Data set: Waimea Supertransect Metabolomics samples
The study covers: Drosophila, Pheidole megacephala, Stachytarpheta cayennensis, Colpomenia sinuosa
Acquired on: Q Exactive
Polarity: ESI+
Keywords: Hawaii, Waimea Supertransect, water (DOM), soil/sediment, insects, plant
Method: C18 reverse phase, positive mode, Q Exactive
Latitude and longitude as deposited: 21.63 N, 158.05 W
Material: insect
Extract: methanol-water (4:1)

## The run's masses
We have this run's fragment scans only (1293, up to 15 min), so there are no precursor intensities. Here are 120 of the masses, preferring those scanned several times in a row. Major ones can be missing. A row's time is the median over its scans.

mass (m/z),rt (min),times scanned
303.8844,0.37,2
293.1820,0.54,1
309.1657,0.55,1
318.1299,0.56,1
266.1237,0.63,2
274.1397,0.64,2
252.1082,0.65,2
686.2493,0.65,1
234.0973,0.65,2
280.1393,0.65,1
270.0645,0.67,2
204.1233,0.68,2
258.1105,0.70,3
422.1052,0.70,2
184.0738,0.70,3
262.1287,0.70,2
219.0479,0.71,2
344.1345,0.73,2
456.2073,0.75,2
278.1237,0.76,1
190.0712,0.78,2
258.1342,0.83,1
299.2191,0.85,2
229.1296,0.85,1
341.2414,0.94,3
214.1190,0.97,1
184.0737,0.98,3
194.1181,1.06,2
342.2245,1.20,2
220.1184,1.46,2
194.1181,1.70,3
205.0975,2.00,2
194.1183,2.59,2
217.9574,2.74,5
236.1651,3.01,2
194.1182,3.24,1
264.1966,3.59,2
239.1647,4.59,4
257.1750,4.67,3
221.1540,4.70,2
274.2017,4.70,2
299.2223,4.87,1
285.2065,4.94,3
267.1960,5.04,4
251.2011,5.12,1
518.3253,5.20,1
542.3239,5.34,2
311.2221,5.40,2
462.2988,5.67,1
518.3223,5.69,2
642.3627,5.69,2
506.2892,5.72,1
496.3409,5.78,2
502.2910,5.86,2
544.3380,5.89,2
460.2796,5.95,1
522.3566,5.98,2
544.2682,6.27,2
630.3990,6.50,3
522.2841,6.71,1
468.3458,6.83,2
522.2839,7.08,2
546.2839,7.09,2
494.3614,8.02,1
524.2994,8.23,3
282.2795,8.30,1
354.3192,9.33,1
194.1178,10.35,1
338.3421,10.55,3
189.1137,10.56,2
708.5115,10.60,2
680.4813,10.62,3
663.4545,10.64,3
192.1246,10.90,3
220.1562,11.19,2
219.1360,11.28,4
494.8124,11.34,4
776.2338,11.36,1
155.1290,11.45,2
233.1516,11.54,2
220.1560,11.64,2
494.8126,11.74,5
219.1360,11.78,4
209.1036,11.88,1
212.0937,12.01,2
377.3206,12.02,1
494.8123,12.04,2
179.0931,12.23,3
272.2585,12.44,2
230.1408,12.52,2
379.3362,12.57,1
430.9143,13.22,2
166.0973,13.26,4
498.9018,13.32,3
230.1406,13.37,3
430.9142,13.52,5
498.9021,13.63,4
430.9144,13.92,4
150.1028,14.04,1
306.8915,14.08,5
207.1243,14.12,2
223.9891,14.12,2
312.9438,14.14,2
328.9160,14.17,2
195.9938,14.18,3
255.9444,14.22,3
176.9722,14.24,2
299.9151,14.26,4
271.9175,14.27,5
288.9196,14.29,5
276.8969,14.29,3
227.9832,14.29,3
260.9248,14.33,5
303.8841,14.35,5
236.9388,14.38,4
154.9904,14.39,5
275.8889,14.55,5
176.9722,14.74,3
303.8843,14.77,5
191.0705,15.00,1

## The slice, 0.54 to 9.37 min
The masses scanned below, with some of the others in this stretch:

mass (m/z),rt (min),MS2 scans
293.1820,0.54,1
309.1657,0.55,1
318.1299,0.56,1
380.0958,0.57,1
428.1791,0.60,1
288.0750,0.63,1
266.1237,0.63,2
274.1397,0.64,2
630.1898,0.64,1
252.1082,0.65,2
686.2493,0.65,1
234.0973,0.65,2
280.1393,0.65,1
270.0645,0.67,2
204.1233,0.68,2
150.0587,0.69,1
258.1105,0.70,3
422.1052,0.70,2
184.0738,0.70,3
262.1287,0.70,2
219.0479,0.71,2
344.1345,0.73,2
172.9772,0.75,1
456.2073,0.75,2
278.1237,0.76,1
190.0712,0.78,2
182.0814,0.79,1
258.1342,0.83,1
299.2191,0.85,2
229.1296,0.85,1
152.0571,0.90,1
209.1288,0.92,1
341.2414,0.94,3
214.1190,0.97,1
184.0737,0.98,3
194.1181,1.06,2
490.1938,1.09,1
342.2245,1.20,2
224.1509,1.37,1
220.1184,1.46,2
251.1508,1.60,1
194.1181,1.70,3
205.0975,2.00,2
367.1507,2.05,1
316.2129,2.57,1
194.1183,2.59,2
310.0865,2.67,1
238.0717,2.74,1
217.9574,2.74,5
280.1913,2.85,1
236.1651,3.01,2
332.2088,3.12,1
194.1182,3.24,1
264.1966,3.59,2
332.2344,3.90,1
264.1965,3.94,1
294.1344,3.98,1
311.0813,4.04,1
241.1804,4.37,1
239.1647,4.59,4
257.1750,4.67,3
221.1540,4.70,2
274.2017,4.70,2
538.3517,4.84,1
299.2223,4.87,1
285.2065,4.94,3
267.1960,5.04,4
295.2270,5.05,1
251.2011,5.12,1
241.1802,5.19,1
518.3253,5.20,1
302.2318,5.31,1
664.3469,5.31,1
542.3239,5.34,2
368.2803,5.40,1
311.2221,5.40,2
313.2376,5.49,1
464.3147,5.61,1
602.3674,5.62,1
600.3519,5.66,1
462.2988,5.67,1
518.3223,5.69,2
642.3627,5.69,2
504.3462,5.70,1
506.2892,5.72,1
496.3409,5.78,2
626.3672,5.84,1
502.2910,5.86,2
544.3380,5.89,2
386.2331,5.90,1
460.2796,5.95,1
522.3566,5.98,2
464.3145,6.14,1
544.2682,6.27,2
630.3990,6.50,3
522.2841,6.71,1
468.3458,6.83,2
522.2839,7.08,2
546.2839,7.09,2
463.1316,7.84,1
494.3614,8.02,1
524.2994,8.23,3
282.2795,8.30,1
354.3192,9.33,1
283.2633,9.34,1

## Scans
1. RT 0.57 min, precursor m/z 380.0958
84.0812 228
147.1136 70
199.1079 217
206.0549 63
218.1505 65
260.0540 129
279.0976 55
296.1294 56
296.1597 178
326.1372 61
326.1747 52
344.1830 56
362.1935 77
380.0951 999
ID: Tentative composition C12H23KNO10+. Another ion of the same compound would help confirm this.

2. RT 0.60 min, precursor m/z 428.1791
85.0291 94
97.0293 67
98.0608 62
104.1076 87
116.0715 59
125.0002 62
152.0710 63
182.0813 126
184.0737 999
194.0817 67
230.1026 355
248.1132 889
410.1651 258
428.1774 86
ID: By mass alone: 152.0710 C8H10NO2+, 116.0715 C5H10NO2+, 104.1076 C5H14NO+, 98.0608 C5H8NO+, 97.0293 C5H5O2+, 85.0291 C4H5O2+. No confident formula. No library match.

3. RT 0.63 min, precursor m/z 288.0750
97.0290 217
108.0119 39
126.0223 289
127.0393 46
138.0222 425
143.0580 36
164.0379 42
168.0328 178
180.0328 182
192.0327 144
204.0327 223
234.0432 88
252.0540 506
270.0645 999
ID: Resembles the [M+H]+ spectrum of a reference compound (O=S(=O)(O)CCNCC(O)C(O)C(O)CO, m/z 260.0798); the precursor differs by +CO. Likely C8H17NO8S, observed as [M+H]+. The formula is firmer than the structure.
Assigned peaks: m/z 270.0645 C8H16NO7S+; m/z 252.0540 C8H14NO6S+; m/z 234.0432 C8H12NO5S+; m/z 204.0327 C7H10NO4S+; m/z 192.0327 C6H10NO4S+; m/z 180.0328 C5H10NO4S+; m/z 168.0328 C4H10NO4S+; m/z 164.0379 C5H10NO3S+; m/z 138.0222 C3H8NO3S+; m/z 127.0393 C6H7O3+; m/z 126.0223 C2H8NO3S+; m/z 108.0119 C2H6NO2S+; m/z 97.0290 C5H5O2+

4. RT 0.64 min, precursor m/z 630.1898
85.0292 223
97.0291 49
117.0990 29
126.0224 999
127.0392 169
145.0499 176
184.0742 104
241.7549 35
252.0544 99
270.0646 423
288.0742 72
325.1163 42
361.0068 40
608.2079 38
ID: Ranked ion formulas (unconfirmed): C20H38N3NaO16P+, score 0.55. If right, neutral C20H38N3O16P, [M+Na]+. Under C20H38N3NaO16P+: peaks explained: 288.0742 C8H16N3NaO5P+, 97.0291 C5H5O2+, 85.0292 C4H5O2+. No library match.

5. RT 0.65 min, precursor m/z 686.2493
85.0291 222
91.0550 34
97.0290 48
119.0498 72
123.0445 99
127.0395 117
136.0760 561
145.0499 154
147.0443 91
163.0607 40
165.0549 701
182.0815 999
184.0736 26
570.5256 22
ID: By mass alone: 136.0760 C8H10NO+, 127.0395 C6H7O3+, 123.0445 C7H7O2+, 85.0291 C4H5O2+. Possible markers: 136.0760 (tyrosine immonium). Ranked ion formulas (unconfirmed): C27H44NO19+, score 0.48. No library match.

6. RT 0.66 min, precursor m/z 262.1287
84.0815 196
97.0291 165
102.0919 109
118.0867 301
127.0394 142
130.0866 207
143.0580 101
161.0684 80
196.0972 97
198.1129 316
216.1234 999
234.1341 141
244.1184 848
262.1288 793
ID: Ion formula C11H20NO6+; adduct and structure open. (p = 1.00). Likely class: Carboxylic acids and derivatives.
Assigned peaks: m/z 262.1288 C11H20NO6+ precursor; m/z 244.1184 C11H18NO5+; m/z 234.1341 C10H20NO5+; m/z 216.1234 C10H18NO4+; m/z 198.1129 C10H16NO3+; m/z 196.0972 C10H14NO3+; m/z 130.0866 C6H12NO2+; m/z 127.0394 C6H7O3+; m/z 118.0867 C5H12NO2+; m/z 102.0919 C5H12NO+; m/z 97.0291 C5H5O2+; m/z 84.0815 C5H10N+

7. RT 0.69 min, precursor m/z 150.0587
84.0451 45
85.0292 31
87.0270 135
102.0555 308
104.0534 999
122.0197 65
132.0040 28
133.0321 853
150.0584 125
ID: Ion formula C5H12NO2S+; adduct and structure open. (p = 1.00). Likely class: Carboxylic acids and derivatives.
Assigned peaks: m/z 150.0584 C5H12NO2S+ precursor; m/z 133.0321 C5H9O2S+; m/z 104.0534 C4H10NS+; m/z 102.0555 C4H8NO2+; m/z 87.0270 C4H7S+; m/z 84.0451 C4H6NO+

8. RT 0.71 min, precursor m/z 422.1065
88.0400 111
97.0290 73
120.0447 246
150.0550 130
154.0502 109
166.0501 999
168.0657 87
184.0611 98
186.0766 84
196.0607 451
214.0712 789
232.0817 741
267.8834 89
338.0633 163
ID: By mass alone: 154.0502 C7H8NO3+, 97.0290 C5H5O2+, 88.0400 C3H6NO2+. No confident formula. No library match.

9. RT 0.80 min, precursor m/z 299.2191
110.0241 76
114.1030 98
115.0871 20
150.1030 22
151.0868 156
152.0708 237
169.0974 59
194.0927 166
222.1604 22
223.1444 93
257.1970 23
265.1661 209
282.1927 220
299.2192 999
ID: Ion C13H27N6O2+, likely [M+H]+ of C13H26N6O2; structure open. (p = 0.97). Likely class: Carboxylic acids and derivatives.
Structure candidates for C13H26N6O2 [M+H]+, most likely first: N=C(N)NCCCCNC(=O)C=CC(=O)NCCCCN (in silico): 0.22; none of these: 0.78
Assigned peaks: m/z 299.2192 C13H27N6O2+ precursor; m/z 282.1927 C13H24N5O2+; m/z 222.1604 C12H20N3O+; m/z 169.0974 C8H13N2O2+; m/z 152.0708 C8H10NO2+; m/z 151.0868 C8H11N2O+; m/z 150.1030 C8H12N3+; m/z 115.0871 C5H11N2O+; m/z 114.1030 C5H12N3+; m/z 110.0241 C5H4NO2+

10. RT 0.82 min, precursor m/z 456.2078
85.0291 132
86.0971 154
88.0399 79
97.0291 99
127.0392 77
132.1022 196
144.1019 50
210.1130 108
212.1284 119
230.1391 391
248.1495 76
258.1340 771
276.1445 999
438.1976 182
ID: Ion formula C18H34NO12+; adduct and structure open. (p = 1.00).
Assigned peaks: m/z 438.1976 C18H32NO11+; m/z 276.1445 C12H22NO6+; m/z 258.1340 C12H20NO5+; m/z 248.1495 C11H22NO5+; m/z 230.1391 C11H20NO4+; m/z 212.1284 C11H18NO3+; m/z 210.1130 C11H16NO3+; m/z 144.1019 C7H14NO2+; m/z 132.1022 C6H14NO2+; m/z 127.0392 C6H7O3+; m/z 97.0291 C5H5O2+; m/z 88.0399 C3H6NO2+; m/z 86.0971 C5H12N+; m/z 85.0291 C4H5O2+

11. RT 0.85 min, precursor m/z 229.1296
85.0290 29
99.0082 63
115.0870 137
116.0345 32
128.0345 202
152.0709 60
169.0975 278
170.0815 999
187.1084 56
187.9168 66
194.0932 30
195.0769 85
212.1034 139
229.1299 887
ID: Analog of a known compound (C=CC(=O)NCCCCN=C(N)N); mass difference +43.9898, +CO2. So [M+H]+ of C9H16N4O3. Reads as a carboxyl group added. The scaffold is a hypothesis.
Assigned peaks: m/z 229.1299 C9H17N4O3+ precursor; m/z 212.1034 C9H14N3O3+; m/z 187.1084 C8H15N2O3+; m/z 170.0815 C8H12NO3+; m/z 169.0975 C8H13N2O2+; m/z 128.0345 C5H6NO3+; m/z 115.0870 C5H11N2O+; m/z 99.0082 C4H3O3+

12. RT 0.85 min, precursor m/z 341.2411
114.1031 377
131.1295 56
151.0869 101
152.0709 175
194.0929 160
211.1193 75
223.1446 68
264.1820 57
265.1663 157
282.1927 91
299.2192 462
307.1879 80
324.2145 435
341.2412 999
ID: Ion C14H29N8O2+, likely [M+H]+ of C14H28N8O2; structure open. (p = 0.98).
Assigned peaks: m/z 341.2412 C14H29N8O2+ precursor; m/z 324.2145 C14H26N7O2+; m/z 299.2192 C13H27N6O2+; m/z 264.1820 C11H20N8+•; m/z 211.1193 C9H15N4O2+; m/z 194.0929 C9H12N3O2+; m/z 152.0709 C8H10NO2+; m/z 151.0869 C8H11N2O+; m/z 131.1295 C5H15N4+; m/z 114.1031 C5H12N3+

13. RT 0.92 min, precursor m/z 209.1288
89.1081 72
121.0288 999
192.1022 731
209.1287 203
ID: Ion formula C11H17N2O2+; adduct and structure open. (p = 1.00). Likely class: Benzene and substituted derivatives.
Assigned peaks: m/z 209.1287 C11H17N2O2+ precursor; m/z 192.1022 C11H14NO2+; m/z 121.0288 C7H5O2+; m/z 89.1081 C4H13N2+

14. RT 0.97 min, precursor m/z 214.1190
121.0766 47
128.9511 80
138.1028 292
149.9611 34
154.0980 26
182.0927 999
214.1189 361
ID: Ion C9H16N3O3+, likely [M+H]+ of C9H15N3O3; structure open. (p = 0.82). Likely class: Carboxylic acids and derivatives.
Assigned peaks: m/z 214.1189 C9H16N3O3+ precursor; m/z 182.0927 C8H12N3O2+; m/z 138.1028 C7H12N3+; m/z 121.0766 C7H9N2+

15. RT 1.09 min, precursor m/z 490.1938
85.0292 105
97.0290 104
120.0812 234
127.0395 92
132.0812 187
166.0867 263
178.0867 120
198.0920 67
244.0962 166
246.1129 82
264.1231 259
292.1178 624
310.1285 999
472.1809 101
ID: Ion C21H32NO12+, likely [M+H]+ of C21H31NO12; structure open.

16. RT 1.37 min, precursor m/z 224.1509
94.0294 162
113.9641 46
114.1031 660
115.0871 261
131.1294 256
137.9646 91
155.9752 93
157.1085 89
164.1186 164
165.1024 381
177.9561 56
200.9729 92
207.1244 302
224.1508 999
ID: Ion C10H18N5O+, likely [M+H]+ of C10H17N5O; structure open. (p = 0.99).
Structure candidates for C10H17N5O [M+H]+, most likely first: N=C(N)NCCCCNC(=O)c1ccc[nH]1 (in silico): 0.19; none of these: 0.81
Assigned peaks: m/z 224.1508 C10H18N5O+ precursor; m/z 207.1244 C10H15N4O+; m/z 165.1024 C9H13N2O+; m/z 164.1186 C9H14N3+; m/z 157.1085 C6H13N4O+; m/z 131.1294 C5H15N4+; m/z 115.0871 C5H11N2O+; m/z 114.1031 C5H12N3+; m/z 94.0294 C5H4NO+

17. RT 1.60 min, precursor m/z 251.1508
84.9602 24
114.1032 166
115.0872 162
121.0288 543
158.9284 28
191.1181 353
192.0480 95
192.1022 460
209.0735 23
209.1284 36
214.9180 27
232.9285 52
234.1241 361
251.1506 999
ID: Ion C12H19N4O2+, likely [M+H]+ of C12H18N4O2; structure open. (p = 0.97).
Structure candidates for C12H18N4O2 [M+H]+, most likely first: N-[4-(diaminomethylideneamino)butyl]-4-hydroxybenzamide, NC(N)=NCCCCNC(=O)c1ccc(O)cc1: 0.21; none of these: 0.79
Assigned peaks: m/z 251.1506 C12H19N4O2+ precursor; m/z 234.1241 C12H16N3O2+; m/z 209.1284 C11H17N2O2+; m/z 192.1022 C11H14NO2+; m/z 191.1181 C11H15N2O+; m/z 121.0288 C7H5O2+; m/z 115.0872 C5H11N2O+; m/z 114.1032 C5H12N3+

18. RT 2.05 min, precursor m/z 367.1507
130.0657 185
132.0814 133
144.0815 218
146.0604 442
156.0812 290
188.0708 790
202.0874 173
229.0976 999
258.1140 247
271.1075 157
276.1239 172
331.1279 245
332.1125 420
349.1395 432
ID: Tentative: 1-beta-D-Glucopyranosyl-L-tryptophan (C17H22N2O7, [M+H]+), NC(Cc1cn(C2OC(CO)C(O)C(O)C2O)c2ccccc12)C(=O)O, or a close isomer.
Assigned peaks: m/z 276.1239 C15H18NO4+; m/z 258.1140 C15H16NO3+; m/z 229.0976 C13H13N2O2+; m/z 202.0874 C12H12NO2+; m/z 188.0708 C11H10NO2+; m/z 156.0812 C11H10N+; m/z 146.0604 C9H8NO+; m/z 144.0815 C10H10N+; m/z 132.0814 C9H10N+; m/z 130.0657 C9H8N+

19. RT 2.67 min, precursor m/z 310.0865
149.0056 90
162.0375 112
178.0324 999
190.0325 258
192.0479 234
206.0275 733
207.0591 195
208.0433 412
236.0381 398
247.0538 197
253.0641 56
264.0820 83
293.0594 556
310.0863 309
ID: Ion C13H16N3O4S+, likely [M+H]+ of C13H15N3O4S; structure open. (p = 0.91). Likely class: Carboxylic acids and derivatives.
Structure candidates for C13H15N3O4S [M+H]+, most likely first: NC(Cc1cc(O)c2c(c1)SCC=N2)C(=O)NCC(=O)O (in silico): 0.12; CNC(=O)C1=Nc2c(O)cc(CC(N)C(=O)O)cc2SC1 (in silico): 0.05; none of these: 0.83
Assigned peaks: m/z 310.0863 C13H16N3O4S+ precursor; m/z 293.0594 C13H13N2O4S+; m/z 264.0820 C12H14N3O2S+; m/z 247.0538 C12H11N2O2S+; m/z 236.0381 C11H10NO3S+; m/z 208.0433 C10H10NO2S+; m/z 207.0591 C10H11N2OS+; m/z 206.0275 C10H8NO2S+; m/z 192.0479 C10H10NOS+; m/z 190.0325 C10H8NOS+; m/z 178.0324 C9H8NOS+; m/z 162.0375 C9H8NS+; m/z 149.0056 C8H5OS+

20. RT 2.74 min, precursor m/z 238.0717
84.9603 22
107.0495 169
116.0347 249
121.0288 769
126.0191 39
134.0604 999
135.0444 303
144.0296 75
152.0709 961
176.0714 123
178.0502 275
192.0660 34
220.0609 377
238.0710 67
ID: Ion C11H12NO5+, likely [M+H]+ of C11H11NO5; structure open. (p = 0.95). Likely class: Organooxygen compounds.
Structure candidates for C11H11NO5 [M+H]+, most likely first: O=C(O)CC(=O)NCC(=O)c1ccc(O)cc1 (in silico): 0.17; none of these: 0.83
Assigned peaks: m/z 238.0710 C11H12NO5+ precursor; m/z 220.0609 C11H10NO4+; m/z 178.0502 C9H8NO3+; m/z 176.0714 C10H10NO2+; m/z 152.0709 C8H10NO2+; m/z 144.0296 C5H6NO4+; m/z 135.0444 C8H7O2+; m/z 134.0604 C8H8NO+; m/z 121.0288 C7H5O2+; m/z 116.0347 C4H6NO3+; m/z 107.0495 C7H7O+

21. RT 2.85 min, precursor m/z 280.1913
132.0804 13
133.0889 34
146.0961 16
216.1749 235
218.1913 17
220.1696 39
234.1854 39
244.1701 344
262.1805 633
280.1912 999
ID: Ion C16H26NO3+, likely [M+H]+ of C16H25NO3; structure open. (p = 0.76).
Structure candidates for C16H25NO3 [M+H]+, most likely first: 11-(5-formyl-1H-pyrrol-2-yl)undecanoic acid, O=Cc1ccc(CCCCCCCCCCC(=O)O)[nH]1: 0.41; none of these: 0.59
Assigned peaks: m/z 280.1912 C16H26NO3+ precursor; m/z 262.1805 C16H24NO2+; m/z 244.1701 C16H22NO+; m/z 234.1854 C15H24NO+; m/z 220.1696 C14H22NO+; m/z 216.1749 C15H22N+

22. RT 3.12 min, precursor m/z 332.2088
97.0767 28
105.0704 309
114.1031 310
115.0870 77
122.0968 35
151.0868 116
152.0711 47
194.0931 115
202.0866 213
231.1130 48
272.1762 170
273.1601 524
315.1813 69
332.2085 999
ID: Ion C17H26N5O2+, likely [M+H]+ of C17H25N5O2; structure open. (p = 0.97). Likely class: Benzene and substituted derivatives.
Structure candidates for C17H25N5O2 [M+H]+, most likely first: N=C(N)NCCCCNC(=O)C=CC(=O)NCCc1ccccc1 (in silico): 0.14; none of these: 0.86
Assigned peaks: m/z 332.2085 C17H26N5O2+ precursor; m/z 273.1601 C16H21N2O2+; m/z 272.1762 C16H22N3O+; m/z 231.1130 C13H15N2O2+; m/z 202.0866 C12H12NO2+; m/z 194.0931 C9H12N3O2+; m/z 152.0711 C8H10NO2+; m/z 151.0868 C8H11N2O+; m/z 122.0968 C8H12N+; m/z 115.0870 C5H11N2O+; m/z 114.1031 C5H12N3+; m/z 105.0704 C8H9+; m/z 97.0767 C5H9N2+

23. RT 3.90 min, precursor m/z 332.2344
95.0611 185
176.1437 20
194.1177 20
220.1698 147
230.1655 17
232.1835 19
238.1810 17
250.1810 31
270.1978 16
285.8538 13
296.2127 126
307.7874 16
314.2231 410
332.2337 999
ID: Ranked ion formulas (unconfirmed): C19H30N3O2+, score 0.76. If right, neutral C19H29N3O2, [M+H]+. Under C19H30N3O2+: peaks explained: 314.2231 C19H28N3O+, 296.2127 C19H26N3+, 250.1810 C15H24NO2+, 238.1810 C14H24NO2+, 230.1655 C14H20N3+, 220.1698 C14H22NO+, 194.1177 C11H16NO2+, 176.1437 C12H18N+, 95.0611 C5H7N2+. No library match.

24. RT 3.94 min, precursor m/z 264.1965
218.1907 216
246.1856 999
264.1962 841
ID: Ion C16H26NO2+, likely [M+H]+ of C16H25NO2; structure open. (p = 0.99).
Assigned peaks: m/z 264.1962 C16H26NO2+ precursor; m/z 246.1856 C16H24NO+; m/z 218.1907 C15H24N+

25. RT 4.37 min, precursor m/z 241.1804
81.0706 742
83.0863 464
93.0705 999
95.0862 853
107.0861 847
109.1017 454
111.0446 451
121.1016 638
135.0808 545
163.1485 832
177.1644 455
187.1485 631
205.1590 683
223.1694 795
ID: Ion formula C14H25O3+; adduct and structure open. (p = 1.00).
Assigned peaks: m/z 223.1694 C14H23O2+; m/z 205.1590 C14H21O+; m/z 187.1485 C14H19+; m/z 177.1644 C13H21+; m/z 163.1485 C12H19+; m/z 121.1016 C9H13+; m/z 111.0446 C6H7O2+; m/z 109.1017 C8H13+; m/z 107.0861 C8H11+; m/z 95.0862 C7H11+; m/z 93.0705 C7H9+; m/z 83.0863 C6H11+; m/z 81.0706 C6H9+

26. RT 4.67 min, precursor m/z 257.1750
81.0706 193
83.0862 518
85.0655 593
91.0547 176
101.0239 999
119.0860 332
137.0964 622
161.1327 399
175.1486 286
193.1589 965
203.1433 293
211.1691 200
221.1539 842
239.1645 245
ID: Ion formula C14H25O4+; adduct and structure open. (p = 1.00).
Assigned peaks: m/z 239.1645 C14H23O3+; m/z 221.1539 C14H21O2+; m/z 203.1433 C14H19O+; m/z 193.1589 C13H21O+; m/z 175.1486 C13H19+; m/z 161.1327 C12H17+; m/z 137.0964 C9H13O+; m/z 119.0860 C9H11+; m/z 101.0239 C4H5O3+; m/z 91.0547 C7H7+; m/z 85.0655 C5H9O+; m/z 83.0862 C6H11+; m/z 81.0706 C6H9+

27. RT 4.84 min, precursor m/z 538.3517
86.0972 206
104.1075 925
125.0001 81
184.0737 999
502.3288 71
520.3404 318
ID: [M+H]+ of LPC 18:1;O, C26H52NO8P. (p = 0.91).
Assigned peaks: m/z 520.3404 C26H51NO7P+; m/z 184.0737 C5H15NO4P+; m/z 125.0001 C2H6O4P+; m/z 104.1075 C5H14NO+; m/z 86.0972 C5H12N+

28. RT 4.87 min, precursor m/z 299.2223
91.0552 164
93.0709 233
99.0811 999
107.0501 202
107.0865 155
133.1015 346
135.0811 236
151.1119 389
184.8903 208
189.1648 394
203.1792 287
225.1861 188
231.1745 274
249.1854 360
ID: Ion C17H31O4+, likely [M+H]+ of C17H30O4; structure open. (p = 0.82).
Assigned peaks: m/z 249.1854 C16H25O2+; m/z 231.1745 C16H23O+; m/z 225.1861 C14H25O2+; m/z 189.1648 C14H21+; m/z 151.1119 C10H15O+; m/z 135.0811 C9H11O+; m/z 133.1015 C10H13+; m/z 107.0865 C8H11+; m/z 107.0501 C7H7O+; m/z 99.0811 C6H11O+; m/z 93.0709 C7H9+; m/z 91.0552 C7H7+

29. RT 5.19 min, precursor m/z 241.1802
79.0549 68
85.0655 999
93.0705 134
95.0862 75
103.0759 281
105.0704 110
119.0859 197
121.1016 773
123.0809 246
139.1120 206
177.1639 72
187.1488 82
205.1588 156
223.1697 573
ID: Ion formula C14H25O3+; adduct and structure open. (p = 1.00).
Assigned peaks: m/z 223.1697 C14H23O2+; m/z 205.1588 C14H21O+; m/z 187.1488 C14H19+; m/z 177.1639 C13H21+; m/z 139.1120 C9H15O+; m/z 123.0809 C8H11O+; m/z 121.1016 C9H13+; m/z 119.0859 C9H11+; m/z 105.0704 C8H9+; m/z 103.0759 C5H11O2+; m/z 95.0862 C7H11+; m/z 93.0705 C7H9+; m/z 85.0655 C5H9O+; m/z 79.0549 C6H7+

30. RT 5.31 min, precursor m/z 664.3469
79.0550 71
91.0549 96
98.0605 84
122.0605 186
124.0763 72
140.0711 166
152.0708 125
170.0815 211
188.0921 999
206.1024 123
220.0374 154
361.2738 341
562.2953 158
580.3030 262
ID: Ion C31H55NO12P+, likely [M+H]+ of C31H54NO12P; structure open. (p = 0.91).
Structure candidates for C31H54NO12P [M+H]+, most likely first: CCCCCC=CCC=CCC=CCC=CCCCC(=O)OC(CO)COP(=O)(O)OCCNCC1(O)OCC(O)C(O)C1O (in silico): 0.14; CCCCCC=CCC=CCC=CCC=CCCCC(=O)OCC(O)COP(=O)(O)OCCNCC1(O)OCC(O)C(O)C1O (in silico): 0.08; none of these: 0.78
Assigned peaks: m/z 580.3030 C27H49O11P+•; m/z 562.2953 C30H45NO7P+; m/z 220.0374 C7H11NO5P+; m/z 206.1024 C8H16NO5+; m/z 188.0921 C8H14NO4+; m/z 170.0815 C8H12NO3+; m/z 152.0708 C8H10NO2+; m/z 140.0711 C7H10NO2+; m/z 124.0763 C7H10NO+; m/z 122.0605 C7H8NO+; m/z 98.0605 C5H8NO+; m/z 91.0549 C7H7+; m/z 79.0550 C6H7+

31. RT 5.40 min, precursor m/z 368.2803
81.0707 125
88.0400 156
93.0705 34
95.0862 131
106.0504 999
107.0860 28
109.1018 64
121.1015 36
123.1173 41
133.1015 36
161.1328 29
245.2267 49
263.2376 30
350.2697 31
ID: Ion formula C21H38NO4+; adduct and structure open. (p = 1.00).
Assigned peaks: m/z 245.2267 C18H29+; m/z 123.1173 C9H15+; m/z 109.1018 C8H13+; m/z 106.0504 C3H8NO3+; m/z 95.0862 C7H11+; m/z 88.0400 C3H6NO2+; m/z 81.0707 C6H9+

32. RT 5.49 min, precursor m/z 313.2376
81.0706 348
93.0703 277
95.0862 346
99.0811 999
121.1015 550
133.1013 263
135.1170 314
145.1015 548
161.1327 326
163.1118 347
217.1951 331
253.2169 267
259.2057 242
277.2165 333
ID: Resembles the [M+H-H2O]+ spectrum of FA 18:2;O3 (m/z 311.2217); the precursor differs by +H2. Ion formula C18H33O4+. Treat the relationship as a lead only.
Assigned peaks: m/z 277.2165 C18H29O2+; m/z 163.1118 C11H15O+; m/z 161.1327 C12H17+; m/z 145.1015 C11H13+; m/z 135.1170 C10H15+; m/z 133.1013 C10H13+; m/z 121.1015 C9H13+; m/z 99.0811 C6H11O+; m/z 95.0862 C7H11+; m/z 93.0703 C7H9+; m/z 81.0706 C6H9+

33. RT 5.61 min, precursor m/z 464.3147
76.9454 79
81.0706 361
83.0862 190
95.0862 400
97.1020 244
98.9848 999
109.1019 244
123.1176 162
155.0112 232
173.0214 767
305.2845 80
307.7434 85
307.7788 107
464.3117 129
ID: Ion formula C23H47NO6P+; adduct and structure open. (p = 1.00). Likely class: Glycerophospholipids.
Assigned peaks: m/z 464.3117 C23H47NO6P+ precursor; m/z 305.2845 C21H37O+; m/z 173.0214 C3H10O6P+; m/z 155.0112 C3H8O5P+; m/z 123.1176 C9H15+; m/z 109.1019 C8H13+; m/z 98.9848 H4O4P+; m/z 97.1020 C7H13+; m/z 95.0862 C7H11+; m/z 83.0862 C6H11+; m/z 81.0706 C6H9+

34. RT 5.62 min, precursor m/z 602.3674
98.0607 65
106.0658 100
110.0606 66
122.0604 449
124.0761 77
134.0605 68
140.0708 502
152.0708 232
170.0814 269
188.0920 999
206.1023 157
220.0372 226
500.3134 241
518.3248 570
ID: By mass alone: 152.0708 C8H10NO2+, 140.0708 C7H10NO2+, 124.0761 C7H10NO+, 122.0604 C7H8NO+, 110.0606 C6H8NO+, 106.0658 C7H8N+, 98.0607 C5H8NO+. Ranked ion formulas (unconfirmed): C32H53NNaO8+, score 0.20. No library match.

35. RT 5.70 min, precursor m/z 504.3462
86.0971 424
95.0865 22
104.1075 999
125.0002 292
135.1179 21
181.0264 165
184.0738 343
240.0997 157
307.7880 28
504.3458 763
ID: Ion C26H51NO6P+, likely [M+H]+ of C26H50NO6P; structure open. (p = 0.93).
Assigned peaks: m/z 504.3458 C26H51NO6P+ precursor; m/z 240.0997 C8H19NO5P+; m/z 184.0738 C5H15NO4P+; m/z 181.0264 C5H10O5P+; m/z 125.0002 C2H6O4P+; m/z 104.1075 C5H14NO+; m/z 86.0971 C5H12N+

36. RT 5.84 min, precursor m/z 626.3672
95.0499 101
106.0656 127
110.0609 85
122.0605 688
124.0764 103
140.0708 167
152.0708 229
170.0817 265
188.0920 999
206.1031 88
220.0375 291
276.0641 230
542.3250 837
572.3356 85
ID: Tentative composition C29H57NO11P+. Another ion of the same compound would help confirm this. (p = 0.61).
Assigned peaks: m/z 572.3356 C29H51NO8P+; m/z 542.3250 C28H49NO7P+; m/z 276.0641 C10H15NO6P+; m/z 220.0375 C7H11NO5P+; m/z 206.1031 C8H16NO5+; m/z 188.0920 C8H14NO4+; m/z 170.0817 C8H12NO3+; m/z 152.0708 C8H10NO2+; m/z 140.0708 C7H10NO2+; m/z 124.0764 C7H10NO+; m/z 122.0605 C7H8NO+; m/z 110.0609 C6H8NO+; m/z 106.0656 C7H8N+; m/z 95.0499 C6H7O+

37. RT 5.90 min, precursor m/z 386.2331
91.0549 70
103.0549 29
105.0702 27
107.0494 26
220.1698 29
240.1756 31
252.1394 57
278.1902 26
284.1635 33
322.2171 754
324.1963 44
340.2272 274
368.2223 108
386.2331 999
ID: Ion C23H32NO4+, likely [M+H]+ of C23H31NO4; structure open. (p = 0.95).
Assigned peaks: m/z 386.2331 C23H32NO4+ precursor; m/z 368.2223 C23H30NO3+; m/z 324.1963 C21H26NO2+; m/z 322.2171 C22H28NO+; m/z 252.1394 C17H18NO+; m/z 240.1756 C17H22N+; m/z 91.0549 C7H7+

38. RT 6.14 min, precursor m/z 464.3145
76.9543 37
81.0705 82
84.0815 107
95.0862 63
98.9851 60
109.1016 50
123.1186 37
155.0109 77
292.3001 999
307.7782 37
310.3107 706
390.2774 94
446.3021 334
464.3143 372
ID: Ion C23H47NO6P+, likely [M+H]+ of C23H46NO6P; structure open. (p = 0.95). Likely class: Glycerophospholipids.
Structure candidates for C23H46NO6P [M+H]+, most likely first: CCCCCC=CCC=CCCCCCCCCNCCOP(=O)(O)OCC(O)CO (in silico): 0.13; none of these: 0.87
Assigned peaks: m/z 464.3143 C23H47NO6P+ precursor; m/z 390.2774 C20H41NO4P+; m/z 292.3001 C20H38N+; m/z 155.0109 C3H8O5P+; m/z 109.1016 C8H13+; m/z 98.9851 H4O4P+; m/z 95.0862 C7H11+; m/z 84.0815 C5H10N+; m/z 81.0705 C6H9+

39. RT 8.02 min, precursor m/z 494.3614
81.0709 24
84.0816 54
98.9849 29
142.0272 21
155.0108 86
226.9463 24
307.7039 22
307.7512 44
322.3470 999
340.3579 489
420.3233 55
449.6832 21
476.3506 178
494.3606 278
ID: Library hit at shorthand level: LPE O-20:1 | C25H52NO6P | [M+H]+. The chain is known only by its carbons and double bonds.
Assigned peaks: m/z 494.3606 C25H53NO6P+ precursor; m/z 340.3579 C22H46NO+; m/z 155.0108 C3H8O5P+; m/z 84.0816 C5H10N+

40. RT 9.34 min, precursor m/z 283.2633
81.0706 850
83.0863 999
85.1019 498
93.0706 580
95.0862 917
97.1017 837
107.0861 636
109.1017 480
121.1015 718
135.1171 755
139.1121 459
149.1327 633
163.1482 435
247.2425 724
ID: C18H34O2, [M+H]+: FA 18:1 or an isomer (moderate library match). (fatty acid).
Assigned peaks: m/z 247.2425 C18H31+; m/z 149.1327 C11H17+; m/z 139.1121 C9H15O+; m/z 135.1171 C10H15+; m/z 121.1015 C9H13+; m/z 109.1017 C8H13+; m/z 107.0861 C8H11+; m/z 97.1017 C7H13+; m/z 95.0862 C7H11+; m/z 93.0706 C7H9+; m/z 85.1019 C6H13+; m/z 83.0863 C6H11+; m/z 81.0706 C6H9+

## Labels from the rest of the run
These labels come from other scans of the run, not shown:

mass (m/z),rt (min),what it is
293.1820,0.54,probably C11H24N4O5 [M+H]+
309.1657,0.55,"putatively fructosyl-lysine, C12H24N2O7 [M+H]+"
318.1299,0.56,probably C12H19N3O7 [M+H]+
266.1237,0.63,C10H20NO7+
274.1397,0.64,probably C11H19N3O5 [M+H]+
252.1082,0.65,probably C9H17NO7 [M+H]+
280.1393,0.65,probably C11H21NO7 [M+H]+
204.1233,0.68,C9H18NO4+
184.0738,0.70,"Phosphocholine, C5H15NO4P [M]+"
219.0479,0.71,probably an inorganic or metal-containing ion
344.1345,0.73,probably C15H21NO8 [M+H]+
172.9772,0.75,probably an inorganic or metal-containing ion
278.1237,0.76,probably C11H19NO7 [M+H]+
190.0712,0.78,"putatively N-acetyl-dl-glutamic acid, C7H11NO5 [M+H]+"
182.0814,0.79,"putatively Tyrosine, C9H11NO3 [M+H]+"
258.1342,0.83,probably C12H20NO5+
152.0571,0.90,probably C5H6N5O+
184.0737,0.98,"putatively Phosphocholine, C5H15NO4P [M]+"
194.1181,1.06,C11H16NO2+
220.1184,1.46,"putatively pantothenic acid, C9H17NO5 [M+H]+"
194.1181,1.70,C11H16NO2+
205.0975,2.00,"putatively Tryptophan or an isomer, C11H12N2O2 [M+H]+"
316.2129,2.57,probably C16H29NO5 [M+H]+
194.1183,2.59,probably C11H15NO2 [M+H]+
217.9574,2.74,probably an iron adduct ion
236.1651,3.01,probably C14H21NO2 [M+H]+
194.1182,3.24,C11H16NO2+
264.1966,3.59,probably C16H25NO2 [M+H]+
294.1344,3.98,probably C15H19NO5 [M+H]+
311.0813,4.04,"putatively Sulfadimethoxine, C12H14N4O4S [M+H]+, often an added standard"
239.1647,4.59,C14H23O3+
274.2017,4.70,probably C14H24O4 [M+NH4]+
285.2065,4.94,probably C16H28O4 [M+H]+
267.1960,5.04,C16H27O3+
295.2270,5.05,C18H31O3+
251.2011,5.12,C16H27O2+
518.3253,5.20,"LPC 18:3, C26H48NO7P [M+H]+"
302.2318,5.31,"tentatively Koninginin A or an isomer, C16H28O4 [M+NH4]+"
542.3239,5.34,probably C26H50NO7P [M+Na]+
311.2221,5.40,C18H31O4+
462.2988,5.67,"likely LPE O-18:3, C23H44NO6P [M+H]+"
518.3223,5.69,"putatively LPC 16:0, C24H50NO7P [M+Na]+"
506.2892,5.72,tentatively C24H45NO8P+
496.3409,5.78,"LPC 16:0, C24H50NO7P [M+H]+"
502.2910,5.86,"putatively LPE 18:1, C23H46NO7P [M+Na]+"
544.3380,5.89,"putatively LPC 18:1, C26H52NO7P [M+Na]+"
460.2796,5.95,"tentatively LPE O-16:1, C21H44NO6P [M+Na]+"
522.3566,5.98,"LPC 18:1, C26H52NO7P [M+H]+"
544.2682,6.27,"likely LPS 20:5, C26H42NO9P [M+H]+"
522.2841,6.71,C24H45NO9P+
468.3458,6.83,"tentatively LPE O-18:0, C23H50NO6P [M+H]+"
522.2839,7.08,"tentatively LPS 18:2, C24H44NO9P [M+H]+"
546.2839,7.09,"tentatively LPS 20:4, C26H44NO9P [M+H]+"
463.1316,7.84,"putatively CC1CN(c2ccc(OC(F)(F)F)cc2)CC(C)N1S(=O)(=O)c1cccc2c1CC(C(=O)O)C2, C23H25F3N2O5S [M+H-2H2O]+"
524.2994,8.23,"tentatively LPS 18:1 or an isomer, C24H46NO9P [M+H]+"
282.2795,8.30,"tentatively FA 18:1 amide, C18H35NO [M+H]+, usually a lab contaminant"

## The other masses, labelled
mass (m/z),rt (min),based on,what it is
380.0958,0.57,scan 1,tentatively C12H23KNO10+
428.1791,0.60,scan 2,unknown
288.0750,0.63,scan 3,probably C8H17NO8S [M+H]+
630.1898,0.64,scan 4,unknown
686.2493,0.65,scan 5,unknown
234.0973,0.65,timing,probably [M+H-H2O]+ of the molecule that gives 252.1082 (C9H17NO7)
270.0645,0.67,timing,probably [M+H-H2O]+ of the molecule that gives 288.0750 (C8H17NO8S)
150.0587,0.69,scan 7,C5H12NO2S+
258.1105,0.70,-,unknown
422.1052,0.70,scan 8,unknown
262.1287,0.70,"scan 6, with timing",probably [M+H-H2O]+ of the molecule that gives 280.1393 (C11H21NO7)
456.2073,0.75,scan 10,C18H34NO12+
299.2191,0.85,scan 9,probably C13H26N6O2 [M+H]+
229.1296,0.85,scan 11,probably C9H16N4O3 [M+H]+
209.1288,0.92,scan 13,C11H17N2O2+
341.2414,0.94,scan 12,probably C14H28N8O2 [M+H]+
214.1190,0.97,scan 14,probably C9H15N3O3 [M+H]+
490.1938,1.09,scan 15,probably C21H31NO12 [M+H]+
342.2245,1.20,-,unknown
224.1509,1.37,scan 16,probably C10H17N5O [M+H]+
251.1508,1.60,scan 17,probably C12H18N4O2 [M+H]+
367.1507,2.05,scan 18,"tentatively 1-beta-D-Glucopyranosyl-L-tryptophan or an isomer, C17H22N2O7 [M+H]+"
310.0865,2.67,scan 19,probably C13H15N3O4S [M+H]+
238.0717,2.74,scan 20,probably C11H11NO5 [M+H]+
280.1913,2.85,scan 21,probably C16H25NO3 [M+H]+
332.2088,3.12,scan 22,probably C17H25N5O2 [M+H]+
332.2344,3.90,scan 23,unknown
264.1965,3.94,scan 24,probably C16H25NO2 [M+H]+
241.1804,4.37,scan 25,C14H25O3+
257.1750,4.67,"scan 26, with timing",probably [M+H]+ of the molecule that gives 274.2017 (C14H24O4)
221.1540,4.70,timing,probably [M+H-2H2O]+ of the molecule that gives 274.2017 (C14H24O4)
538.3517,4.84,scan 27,"LPC 18:1;O, C26H52NO8P [M+H]+"
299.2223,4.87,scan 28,probably C17H30O4 [M+H]+
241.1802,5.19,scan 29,C14H25O3+
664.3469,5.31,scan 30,probably C31H54NO12P [M+H]+
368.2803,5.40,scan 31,C21H38NO4+
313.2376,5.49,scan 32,C18H33O4+
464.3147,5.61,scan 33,C23H47NO6P+
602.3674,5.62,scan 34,unknown
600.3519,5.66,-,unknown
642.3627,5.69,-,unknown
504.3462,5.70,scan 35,probably C26H50NO6P [M+H]+
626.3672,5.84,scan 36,tentatively C29H57NO11P+
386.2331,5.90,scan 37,probably C23H31NO4 [M+H]+
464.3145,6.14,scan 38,probably C23H46NO6P [M+H]+
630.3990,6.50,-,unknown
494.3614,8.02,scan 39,"putatively LPE O-20:1, C25H52NO6P [M+H]+"
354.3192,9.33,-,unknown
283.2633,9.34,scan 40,"tentatively FA 18:1 or an isomer, C18H34O2 [M+H]+"

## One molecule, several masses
- At 0.63 min, 2 masses probably come from one molecule, C8H17NO8S: 288.0750 [M+H]+ and 270.0645 [M+H-H2O]+.
- At 0.65 min, 2 masses probably come from one molecule, C9H17NO7: 252.1082 [M+H]+ and 234.0973 [M+H-H2O]+.
- At 0.65 min, 2 masses probably come from one molecule, C11H21NO7: 280.1393 [M+H]+ and 262.1287 [M+H-H2O]+.
- At 4.70 min, 3 masses probably come from one molecule, C14H24O4: 274.2017 [M+NH4]+, 257.1750 [M+H]+ and 221.1540 [M+H-2H2O]+.